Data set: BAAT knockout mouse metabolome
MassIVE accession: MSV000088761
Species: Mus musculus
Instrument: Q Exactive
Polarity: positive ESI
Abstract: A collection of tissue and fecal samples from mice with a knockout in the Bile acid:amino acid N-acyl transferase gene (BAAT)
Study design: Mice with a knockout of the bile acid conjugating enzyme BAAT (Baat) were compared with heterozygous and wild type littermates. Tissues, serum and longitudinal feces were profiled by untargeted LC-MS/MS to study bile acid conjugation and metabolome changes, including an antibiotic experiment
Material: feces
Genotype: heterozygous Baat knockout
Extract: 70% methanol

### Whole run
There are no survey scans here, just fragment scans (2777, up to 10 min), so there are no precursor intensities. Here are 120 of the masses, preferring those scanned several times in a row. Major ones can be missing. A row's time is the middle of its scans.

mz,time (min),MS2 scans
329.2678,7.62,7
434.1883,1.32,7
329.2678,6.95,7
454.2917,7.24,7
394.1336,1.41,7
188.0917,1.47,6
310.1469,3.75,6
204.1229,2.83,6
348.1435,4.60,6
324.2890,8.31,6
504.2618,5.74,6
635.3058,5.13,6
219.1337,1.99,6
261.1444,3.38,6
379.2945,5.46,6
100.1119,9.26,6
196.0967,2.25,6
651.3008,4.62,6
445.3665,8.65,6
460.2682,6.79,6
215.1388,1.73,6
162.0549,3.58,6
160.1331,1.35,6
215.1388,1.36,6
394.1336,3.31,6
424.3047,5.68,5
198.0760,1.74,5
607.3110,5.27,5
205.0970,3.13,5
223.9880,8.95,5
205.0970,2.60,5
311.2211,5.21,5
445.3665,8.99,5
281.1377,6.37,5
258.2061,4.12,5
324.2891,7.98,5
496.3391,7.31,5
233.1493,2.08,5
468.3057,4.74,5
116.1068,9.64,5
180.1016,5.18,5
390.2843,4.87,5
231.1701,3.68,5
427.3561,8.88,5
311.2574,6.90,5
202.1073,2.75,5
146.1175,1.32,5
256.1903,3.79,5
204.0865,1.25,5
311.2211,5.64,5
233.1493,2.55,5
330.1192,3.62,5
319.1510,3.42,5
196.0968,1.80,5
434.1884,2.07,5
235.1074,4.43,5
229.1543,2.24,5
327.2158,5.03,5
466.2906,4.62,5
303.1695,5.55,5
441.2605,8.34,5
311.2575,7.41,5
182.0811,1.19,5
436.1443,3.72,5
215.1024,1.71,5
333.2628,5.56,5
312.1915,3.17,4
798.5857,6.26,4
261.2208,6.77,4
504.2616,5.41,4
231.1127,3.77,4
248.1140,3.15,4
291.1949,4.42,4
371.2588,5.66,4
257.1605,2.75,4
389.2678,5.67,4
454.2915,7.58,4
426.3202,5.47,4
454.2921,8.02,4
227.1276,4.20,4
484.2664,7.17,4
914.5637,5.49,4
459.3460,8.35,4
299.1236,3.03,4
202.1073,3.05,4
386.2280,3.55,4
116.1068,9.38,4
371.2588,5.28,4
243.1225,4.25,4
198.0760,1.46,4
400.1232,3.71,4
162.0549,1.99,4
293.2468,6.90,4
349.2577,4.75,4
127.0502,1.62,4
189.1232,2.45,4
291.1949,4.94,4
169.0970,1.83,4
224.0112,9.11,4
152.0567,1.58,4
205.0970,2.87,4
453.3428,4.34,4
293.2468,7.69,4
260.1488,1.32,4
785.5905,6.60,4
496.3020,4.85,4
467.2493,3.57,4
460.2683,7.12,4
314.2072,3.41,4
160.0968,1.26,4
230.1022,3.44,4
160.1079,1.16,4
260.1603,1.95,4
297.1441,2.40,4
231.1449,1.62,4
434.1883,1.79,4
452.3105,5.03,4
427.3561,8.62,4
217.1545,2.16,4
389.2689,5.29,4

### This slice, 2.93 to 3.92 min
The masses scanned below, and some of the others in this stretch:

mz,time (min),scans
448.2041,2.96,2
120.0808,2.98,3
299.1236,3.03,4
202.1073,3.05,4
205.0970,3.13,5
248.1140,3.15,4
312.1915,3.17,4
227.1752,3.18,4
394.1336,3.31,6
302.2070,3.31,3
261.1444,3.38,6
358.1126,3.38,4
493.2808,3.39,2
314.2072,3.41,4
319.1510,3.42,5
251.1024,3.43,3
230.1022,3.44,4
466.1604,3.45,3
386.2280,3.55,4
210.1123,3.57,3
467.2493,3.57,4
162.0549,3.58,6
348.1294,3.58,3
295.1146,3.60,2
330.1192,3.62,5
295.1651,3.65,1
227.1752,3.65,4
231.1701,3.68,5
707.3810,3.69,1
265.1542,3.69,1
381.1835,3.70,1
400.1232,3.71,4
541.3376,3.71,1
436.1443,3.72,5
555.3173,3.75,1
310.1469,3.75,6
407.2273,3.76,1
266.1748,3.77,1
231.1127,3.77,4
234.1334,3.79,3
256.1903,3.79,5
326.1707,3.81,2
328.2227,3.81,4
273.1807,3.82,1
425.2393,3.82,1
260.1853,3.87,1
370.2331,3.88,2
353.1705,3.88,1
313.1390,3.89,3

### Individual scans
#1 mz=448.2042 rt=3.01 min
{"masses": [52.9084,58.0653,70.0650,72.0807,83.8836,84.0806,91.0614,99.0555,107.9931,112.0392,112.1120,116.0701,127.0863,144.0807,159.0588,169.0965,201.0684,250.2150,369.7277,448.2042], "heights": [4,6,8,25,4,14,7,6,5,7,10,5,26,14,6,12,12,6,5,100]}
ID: Small ions: 144.0807 C10H10N+, 127.0863 C6H11N2O+, 116.0701 C5H10NO2+, 112.1120 C7H14N+, 112.0392 C5H6NO2+, 99.0555 C4H7N2O+, 84.0806 C5H10N+, 72.0807 C4H10N+, 70.0650 C4H8N+, 58.0653 C3H8N+. Candidate ion formulas, none certain: C26H30N3O2S+ 0.47.

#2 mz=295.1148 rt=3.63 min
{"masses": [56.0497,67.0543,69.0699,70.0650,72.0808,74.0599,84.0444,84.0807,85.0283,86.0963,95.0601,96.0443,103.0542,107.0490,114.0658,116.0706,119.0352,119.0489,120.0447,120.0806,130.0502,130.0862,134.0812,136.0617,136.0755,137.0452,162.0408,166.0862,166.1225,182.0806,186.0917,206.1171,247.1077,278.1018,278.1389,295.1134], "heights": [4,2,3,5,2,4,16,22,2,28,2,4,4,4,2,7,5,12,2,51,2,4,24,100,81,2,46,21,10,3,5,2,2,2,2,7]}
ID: Ion C11H15N6O4+, likely [M+H]+ of C11H14N6O4; structure open.
Fragment ions: 295.1134 C11H15N6O4+ precursor; 162.0408 C6H4N5O+; 136.0755 C8H10NO+; 136.0617 C5H6N5+; 134.0812 C5H12NO3+; 130.0862 C6H12NO2+; 120.0806 C8H10N+; 119.0352 C5H3N4+; 116.0706 C5H10NO2+; 96.0443 C5H6NO+; 86.0963 C5H12N+; 84.0807 C5H10N+; 84.0444 C4H6NO+; 70.0650 C4H8N+

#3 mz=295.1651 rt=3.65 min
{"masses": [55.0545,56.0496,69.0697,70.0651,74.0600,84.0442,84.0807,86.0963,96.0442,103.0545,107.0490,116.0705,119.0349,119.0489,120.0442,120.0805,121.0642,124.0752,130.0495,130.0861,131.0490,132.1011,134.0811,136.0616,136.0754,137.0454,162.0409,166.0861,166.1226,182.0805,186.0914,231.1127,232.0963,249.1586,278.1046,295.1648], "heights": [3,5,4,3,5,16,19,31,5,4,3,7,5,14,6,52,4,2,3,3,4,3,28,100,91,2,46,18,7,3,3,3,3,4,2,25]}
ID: The ion is C15H23N2O4+. Class: Carboxylic acids and derivatives.
Fragment ions: 295.1648 C15H23N2O4+ precursor; 166.1226 C10H16NO+; 166.0861 C9H12NO2+; 136.0754 C8H10NO+; 134.0811 C5H12NO3+; 121.0642 C8H9O+; 120.0805 C8H10N+; 120.0442 C7H6NO+; 119.0489 C8H7O+; 116.0705 C5H10NO2+; 96.0442 C5H6NO+; 86.0963 C5H12N+; 84.0807 C5H10N+; 84.0442 C4H6NO+; 74.0600 C3H8NO+; 56.0496 C3H6N+

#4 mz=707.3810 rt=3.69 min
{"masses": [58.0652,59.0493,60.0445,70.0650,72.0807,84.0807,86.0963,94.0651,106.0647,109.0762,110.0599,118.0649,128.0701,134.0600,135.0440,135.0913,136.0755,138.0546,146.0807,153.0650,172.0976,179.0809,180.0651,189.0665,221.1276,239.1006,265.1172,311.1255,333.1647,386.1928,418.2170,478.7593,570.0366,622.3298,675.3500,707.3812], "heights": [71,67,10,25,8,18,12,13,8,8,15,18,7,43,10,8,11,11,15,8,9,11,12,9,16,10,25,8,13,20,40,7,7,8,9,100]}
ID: Small ions: 146.0807 C6H12NO3+, 138.0546 C7H8NO2+, 136.0755 C8H10NO+, 135.0913 C8H11N2+, 118.0649 C8H8N+, 110.0599 C6H8NO+, 109.0762 C6H9N2+, 106.0647 C7H8N+, 94.0651 C6H8N+, 86.0963 C5H12N+, 84.0807 C5H10N+, 72.0807 C4H10N+, 70.0650 C4H8N+, 60.0445 C2H6NO+, 59.0493 C3H7O+, 58.0652 C3H8N+.

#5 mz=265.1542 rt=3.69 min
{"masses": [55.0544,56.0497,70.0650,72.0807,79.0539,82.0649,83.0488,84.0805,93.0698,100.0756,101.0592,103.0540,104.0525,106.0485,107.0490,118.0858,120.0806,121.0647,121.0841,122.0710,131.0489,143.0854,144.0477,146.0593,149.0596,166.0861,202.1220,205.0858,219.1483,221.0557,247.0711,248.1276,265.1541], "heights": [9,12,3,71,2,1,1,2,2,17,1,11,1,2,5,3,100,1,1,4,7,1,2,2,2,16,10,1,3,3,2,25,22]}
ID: Likely 2-(5-aminopentanoylamino)-3-phenylpropanoic acid, NCCCCC(=O)NC(Cc1ccccc1)C(=O)O (C14H20N2O3, [M+H]+). Class: Carboxylic acids and derivatives.
Fragment ions: 265.1541 C14H21N2O3+ precursor; 248.1276 C14H18NO3+ (loss of NH3); 202.1220 C13H16NO+ (loss of CH5NO2); 166.0861 C9H12NO2+ (loss of C5H9NO); 131.0489 C9H7O+; 120.0806 C8H10N+ phenylalanine immonium; 107.0490 C7H7O+; 103.0540 C8H7+; 100.0756 C5H10NO+; 72.0807 C4H10N+; 56.0497 C3H6N+; 55.0544 C4H7+
Ranked candidates for C14H20N2O3 [M+H]+: 2-(5-aminopentanoylamino)-3-phenylpropanoic acid, NCCCCC(=O)NC(Cc1ccccc1)C(=O)O, p=0.72; other, p=0.28

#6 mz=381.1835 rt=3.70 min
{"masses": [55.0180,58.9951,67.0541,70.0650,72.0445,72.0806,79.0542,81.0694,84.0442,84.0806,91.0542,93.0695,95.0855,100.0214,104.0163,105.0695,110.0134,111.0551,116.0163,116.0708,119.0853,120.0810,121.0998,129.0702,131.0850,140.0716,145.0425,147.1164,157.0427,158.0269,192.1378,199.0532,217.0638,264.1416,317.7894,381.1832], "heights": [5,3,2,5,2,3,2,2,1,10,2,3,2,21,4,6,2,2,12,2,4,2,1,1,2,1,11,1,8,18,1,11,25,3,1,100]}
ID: Tentative composition C18H26N3O6+. What was isolated is the M+1 isotope of that ion.

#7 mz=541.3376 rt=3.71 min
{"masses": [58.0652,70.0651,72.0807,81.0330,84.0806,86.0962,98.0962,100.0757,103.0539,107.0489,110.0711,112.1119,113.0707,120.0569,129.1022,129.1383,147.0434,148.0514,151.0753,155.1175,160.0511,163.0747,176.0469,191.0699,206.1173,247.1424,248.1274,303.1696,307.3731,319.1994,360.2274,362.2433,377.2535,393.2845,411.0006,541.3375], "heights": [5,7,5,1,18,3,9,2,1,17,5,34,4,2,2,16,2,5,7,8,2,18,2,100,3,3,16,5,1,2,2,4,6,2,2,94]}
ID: Ion C30H45N4O5+, likely [M+H]+ of C30H44N4O5; structure open.
Fragment ions: 541.3375 C30H45N4O5+ precursor; 377.2535 C20H33N4O3+; 303.1696 C17H23N2O3+; 248.1274 C14H18NO3+; 191.0699 C11H11O3+; 163.0747 C10H11O2+; 155.1175 C8H15N2O+; 151.0753 C9H11O2+; 129.1383 C7H17N2+; 113.0707 C5H9N2O+; 112.1119 C7H14N+; 110.0711 C5H8N3+; 107.0489 C7H7O+; 98.0962 C6H12N+; 84.0806 C5H10N+; 72.0807 C4H10N+; 70.0651 C4H8N+; 58.0652 C3H8N+

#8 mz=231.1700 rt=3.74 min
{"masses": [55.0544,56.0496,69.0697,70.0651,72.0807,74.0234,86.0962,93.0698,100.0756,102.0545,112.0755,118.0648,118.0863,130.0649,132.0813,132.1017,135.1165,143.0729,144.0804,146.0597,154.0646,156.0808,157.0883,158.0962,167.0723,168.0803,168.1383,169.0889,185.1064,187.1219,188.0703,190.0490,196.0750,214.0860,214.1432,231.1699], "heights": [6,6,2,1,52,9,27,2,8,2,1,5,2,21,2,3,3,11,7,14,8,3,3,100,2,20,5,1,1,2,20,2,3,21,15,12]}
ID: The ion is C11H23N2O3+. Much of the strong signal is not assigned to this ion.

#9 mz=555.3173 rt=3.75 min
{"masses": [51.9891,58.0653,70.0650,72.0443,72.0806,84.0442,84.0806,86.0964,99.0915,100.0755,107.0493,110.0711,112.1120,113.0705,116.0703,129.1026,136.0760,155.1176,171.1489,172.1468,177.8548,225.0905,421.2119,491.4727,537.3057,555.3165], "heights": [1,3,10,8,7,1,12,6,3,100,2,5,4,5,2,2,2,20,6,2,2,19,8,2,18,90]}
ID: Losses from the precursor: H2O to 537.3057. Small ions: 171.1489 C9H19N2O+, 155.1176 C8H15N2O+, 100.0755 C5H10NO+, 86.0964 C5H12N+, 84.0806 C5H10N+, 72.0806 C4H10N+, 72.0443 C3H6NO+, 70.0650 C4H8N+. Candidate ion formulas, none certain: C30H43N4O6+ 0.27.

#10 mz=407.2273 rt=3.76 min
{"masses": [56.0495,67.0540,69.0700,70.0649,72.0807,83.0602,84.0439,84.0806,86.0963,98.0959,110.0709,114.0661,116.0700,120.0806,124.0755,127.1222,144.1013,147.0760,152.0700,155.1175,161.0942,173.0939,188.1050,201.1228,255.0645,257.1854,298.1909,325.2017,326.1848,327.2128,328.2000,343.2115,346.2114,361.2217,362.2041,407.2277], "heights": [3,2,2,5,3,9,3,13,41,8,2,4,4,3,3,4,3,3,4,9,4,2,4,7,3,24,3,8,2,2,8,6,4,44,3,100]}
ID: Losses from the precursor: CH2O2 to 361.2217, CH2O2 + H2O to 343.2115. Small ions: 155.1175 C8H15N2O+, 147.0760 C5H11N2O3+, 127.1222 C7H15N2+, 124.0755 C7H10NO+, 120.0806 C8H10N+, 116.0700 C5H10NO2+, 114.0661 C4H8N3O+, 110.0709 C5H8N3+, 98.0959 C6H12N+, 86.0963 C5H12N+, 84.0806 C5H10N+, 84.0439 C4H6NO+, 83.0602 C4H7N2+, 72.0807 C4H10N+, 70.0649 C4H8N+, 69.0700 C5H9+, 56.0495 C3H6N+. Candidate ion formulas, none certain: C20H31N4O5+ 0.25.

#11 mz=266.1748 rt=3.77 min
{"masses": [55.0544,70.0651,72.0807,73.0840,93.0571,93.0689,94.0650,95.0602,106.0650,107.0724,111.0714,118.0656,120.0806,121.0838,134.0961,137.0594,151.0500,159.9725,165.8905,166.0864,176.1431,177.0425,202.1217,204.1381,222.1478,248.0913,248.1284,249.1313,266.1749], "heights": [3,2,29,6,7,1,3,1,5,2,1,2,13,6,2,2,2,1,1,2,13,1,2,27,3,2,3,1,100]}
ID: Tentative composition C15H24NO3+.
Fragment ions: 266.1749 C15H24NO3+ precursor; 222.1478 C13H20NO2+ (loss of C2H4O); 204.1381 C13H18NO+ (loss of C2H6O2); 202.1217 C13H16NO+; 176.1431 C12H18N+ (loss of C3H6O3); 166.0864 C9H12NO2+; 137.0594 C8H9O2+; 134.0961 C9H12N+; 120.0806 C8H10N+; 118.0656 C8H8N+; 106.0650 C7H8N+; 94.0650 C6H8N+; 93.0571 C6H7N+•; 72.0807 C4H10N+; 70.0651 C4H8N+; 55.0544 C4H7+

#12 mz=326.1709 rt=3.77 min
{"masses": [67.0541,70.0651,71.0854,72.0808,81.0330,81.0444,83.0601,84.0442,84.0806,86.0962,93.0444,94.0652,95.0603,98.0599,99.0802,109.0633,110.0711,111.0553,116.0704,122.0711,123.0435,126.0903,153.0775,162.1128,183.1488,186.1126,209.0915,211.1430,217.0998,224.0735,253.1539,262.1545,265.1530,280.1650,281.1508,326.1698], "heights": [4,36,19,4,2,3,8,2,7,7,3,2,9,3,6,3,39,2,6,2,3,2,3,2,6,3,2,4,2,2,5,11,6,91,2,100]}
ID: The ion is C15H24N3O5+. A better scan would help confirm this.
Fragment ions: 326.1698 C15H24N3O5+ precursor; 280.1650 C14H22N3O3+ (loss of CH2O2); 265.1530 C14H21N2O3+ (loss of CH3NO2); 262.1545 C14H20N3O2+ (loss of CH2O2 + H2O); 253.1539 C13H21N2O3+ (loss of C2H3NO2); 211.1430 C11H19N2O2+; 183.1488 C10H19N2O+; 116.0704 C5H10NO2+; 110.0711 C5H8N3+; 99.0802 C6H11O+; 95.0603 C5H7N2+; 86.0962 C5H12N+; 84.0806 C5H10N+; 83.0601 C4H7N2+; 72.0808 C4H10N+; 71.0854 C5H11+; 70.0651 C4H8N+

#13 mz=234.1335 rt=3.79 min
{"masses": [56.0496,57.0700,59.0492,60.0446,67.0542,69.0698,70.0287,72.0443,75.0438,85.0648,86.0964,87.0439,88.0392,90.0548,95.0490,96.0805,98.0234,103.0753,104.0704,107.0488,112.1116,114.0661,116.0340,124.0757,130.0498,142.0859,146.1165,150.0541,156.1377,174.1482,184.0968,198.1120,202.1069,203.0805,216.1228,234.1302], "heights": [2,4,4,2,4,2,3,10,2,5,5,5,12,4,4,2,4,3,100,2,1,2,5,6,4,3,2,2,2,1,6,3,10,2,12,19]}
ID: [M+H]+ of C10H19NO5; best candidate, uncertain: Methyl pantothenate, COC(=O)CCNC(=O)C(O)C(C)(C)CO. Class: Carboxylic acids and derivatives.
Fragment ions: 216.1228 C10H18NO4+ (loss of H2O); 202.1069 C9H16NO4+ (loss of CH4O); 184.0968 C9H14NO3+; 130.0498 C5H8NO3+; 124.0757 C7H10NO+; 116.0340 C4H6NO3+; 104.0704 C4H10NO2+; 88.0392 C3H6NO2+; 87.0439 C4H7O2+; 86.0964 C5H12N+; 85.0648 C5H9O+; 72.0443 C3H6NO+; 67.0542 C5H7+; 57.0700 C4H9+
Ranked candidates for C10H19NO5 [M+H]+: Methyl pantothenate, COC(=O)CCNC(=O)C(O)C(C)(C)CO, p=0.64; other, p=0.36

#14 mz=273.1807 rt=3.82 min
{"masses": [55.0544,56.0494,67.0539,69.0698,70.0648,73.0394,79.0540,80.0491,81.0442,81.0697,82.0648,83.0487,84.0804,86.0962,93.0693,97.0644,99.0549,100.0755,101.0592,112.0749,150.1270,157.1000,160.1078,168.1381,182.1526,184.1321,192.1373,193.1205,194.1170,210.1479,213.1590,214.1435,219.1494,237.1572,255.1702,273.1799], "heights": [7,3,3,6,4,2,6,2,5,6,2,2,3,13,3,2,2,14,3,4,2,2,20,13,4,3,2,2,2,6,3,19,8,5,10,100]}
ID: Tentative composition C13H25N2O4+.
Fragment ions: 273.1799 C13H25N2O4+ precursor; 255.1702 C13H23N2O3+ (loss of H2O); 219.1494 C13H19N2O+ (loss of 3 H2O); 214.1435 C11H20NO3+ (loss of C2H5NO); 213.1590 C11H21N2O2+ (loss of C2H4O2); 210.1479 C12H20NO2+ (loss of CH5NO2); 194.1170 C11H16NO2+; 192.1373 C12H18NO+; 184.1321 C10H18NO2+ (loss of C3H7NO2); 168.1381 C10H18NO+; 157.1000 C12H13+; 150.1270 C10H16N+; 112.0749 C6H10NO+; 101.0592 C5H9O2+; 100.0755 C5H10NO+; 99.0549 C4H7N2O+; 97.0644 C6H9O+; 93.0693 C7H9+; 86.0962 C5H12N+; 84.0804 C5H10N+; 83.0487 C5H7O+; 82.0648 C5H8N+; 81.0697 C6H9+; 81.0442 C4H5N2+; 80.0491 C5H6N+; 79.0540 C6H7+; 73.0394 C2H5N2O+; 70.0648 C4H8N+; 69.0698 C5H9+; 67.0539 C5H7+; 56.0494 C3H6N+; 55.0544 C4H7+

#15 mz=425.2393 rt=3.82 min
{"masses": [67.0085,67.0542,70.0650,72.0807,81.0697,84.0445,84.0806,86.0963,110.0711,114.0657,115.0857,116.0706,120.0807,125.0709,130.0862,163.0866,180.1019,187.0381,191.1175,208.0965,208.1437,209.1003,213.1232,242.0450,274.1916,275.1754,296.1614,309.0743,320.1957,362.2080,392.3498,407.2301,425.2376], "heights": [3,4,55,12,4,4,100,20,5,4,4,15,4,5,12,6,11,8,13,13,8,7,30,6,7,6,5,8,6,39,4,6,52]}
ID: Tentative composition C20H33N4O6+.
Fragment ions: 425.2376 C20H33N4O6+ precursor; 407.2301 C20H31N4O5+ (loss of H2O); 362.2080 C19H28N3O4+ (loss of CH5NO2); 320.1957 C17H26N3O3+; 275.1754 C16H23N2O2+; 274.1916 C16H24N3O+; 213.1232 C10H17N2O3+; 208.1437 C11H18N3O+; 208.0965 C11H14NO3+; 191.1175 C11H15N2O+; 187.0381 C11H7O3+; 180.1019 C10H14NO2+; 163.0866 C9H11N2O+; 130.0862 C6H12NO2+; 125.0709 C6H9N2O+; 120.0807 C8H10N+; 116.0706 C5H10NO2+; 114.0657 C4H8N3O+; 110.0711 C5H8N3+; 86.0963 C5H12N+; 84.0806 C5H10N+; 84.0445 C4H6NO+; 81.0697 C6H9+; 72.0807 C4H10N+; 70.0650 C4H8N+; 67.0542 C5H7+

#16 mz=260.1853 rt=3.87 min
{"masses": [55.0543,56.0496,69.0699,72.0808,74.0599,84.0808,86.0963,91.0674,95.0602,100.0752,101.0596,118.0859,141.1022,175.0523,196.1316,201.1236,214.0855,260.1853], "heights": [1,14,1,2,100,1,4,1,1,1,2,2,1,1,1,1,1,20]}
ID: Tentative composition C13H26NO4+.
Fragment ions: 260.1853 C13H26NO4+ precursor; 74.0599 C3H8NO+; 56.0496 C3H6N+

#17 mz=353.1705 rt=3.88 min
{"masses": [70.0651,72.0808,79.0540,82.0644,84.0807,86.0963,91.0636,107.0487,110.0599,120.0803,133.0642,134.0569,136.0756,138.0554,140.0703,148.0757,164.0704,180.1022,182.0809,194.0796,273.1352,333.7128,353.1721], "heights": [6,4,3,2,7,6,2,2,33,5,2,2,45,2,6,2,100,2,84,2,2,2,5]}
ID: Small ions: 140.0703 C7H10NO2+, 136.0756 C8H10NO+, 110.0599 C6H8NO+, 86.0963 C5H12N+, 84.0807 C5H10N+, 70.0651 C4H8N+. Candidate ion formulas, none certain: C17H25N2O6+ 0.37.

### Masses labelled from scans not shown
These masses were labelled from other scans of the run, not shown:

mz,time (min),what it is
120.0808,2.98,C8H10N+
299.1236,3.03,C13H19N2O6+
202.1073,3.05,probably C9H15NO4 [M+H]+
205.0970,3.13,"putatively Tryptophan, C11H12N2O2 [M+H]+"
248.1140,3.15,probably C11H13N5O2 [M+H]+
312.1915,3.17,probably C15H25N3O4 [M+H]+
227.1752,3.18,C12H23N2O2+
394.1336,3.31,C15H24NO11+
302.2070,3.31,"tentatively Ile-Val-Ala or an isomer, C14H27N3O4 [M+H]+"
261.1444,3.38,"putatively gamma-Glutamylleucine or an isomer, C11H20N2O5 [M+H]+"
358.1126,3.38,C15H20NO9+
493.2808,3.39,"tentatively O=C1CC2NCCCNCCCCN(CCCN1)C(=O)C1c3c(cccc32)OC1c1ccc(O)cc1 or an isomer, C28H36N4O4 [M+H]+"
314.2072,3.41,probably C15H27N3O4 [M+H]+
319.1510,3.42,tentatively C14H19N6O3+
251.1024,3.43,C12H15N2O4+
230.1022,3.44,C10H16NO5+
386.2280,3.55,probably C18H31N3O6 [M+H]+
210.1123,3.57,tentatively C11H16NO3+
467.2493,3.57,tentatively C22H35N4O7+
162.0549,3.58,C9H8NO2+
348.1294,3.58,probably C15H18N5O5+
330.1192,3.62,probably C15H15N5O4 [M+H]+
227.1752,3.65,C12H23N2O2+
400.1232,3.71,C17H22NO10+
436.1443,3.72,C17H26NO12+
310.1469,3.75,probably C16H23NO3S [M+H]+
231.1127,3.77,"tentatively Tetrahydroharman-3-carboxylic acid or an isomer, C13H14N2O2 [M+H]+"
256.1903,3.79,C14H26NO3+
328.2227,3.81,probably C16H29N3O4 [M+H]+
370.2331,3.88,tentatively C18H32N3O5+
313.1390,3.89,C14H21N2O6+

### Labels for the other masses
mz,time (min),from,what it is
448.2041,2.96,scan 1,unknown
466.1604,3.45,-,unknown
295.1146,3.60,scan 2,probably C11H14N6O4 [M+H]+
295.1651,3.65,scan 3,C15H23N2O4+
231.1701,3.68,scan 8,probably C11H23N2O3+ (the spectrum may be mixed)
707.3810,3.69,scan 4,unknown
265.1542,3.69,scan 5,"likely 2-(5-aminopentanoylamino)-3-phenylpropanoic acid, C14H20N2O3 [M+H]+"
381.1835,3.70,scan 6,perhaps an isotope peak of C18H26N3O6+
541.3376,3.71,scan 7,probably C30H44N4O5 [M+H]+
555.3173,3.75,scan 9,unknown
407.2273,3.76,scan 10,unknown
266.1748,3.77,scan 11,tentatively C15H24NO3+
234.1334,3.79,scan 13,"tentatively Methyl pantothenate, C10H19NO5 [M+H]+"
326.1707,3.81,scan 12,probably C15H24N3O5+
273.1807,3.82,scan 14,tentatively C13H25N2O4+
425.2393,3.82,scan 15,tentatively C20H33N4O6+
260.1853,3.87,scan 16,tentatively C13H26NO4+
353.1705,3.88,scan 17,unknown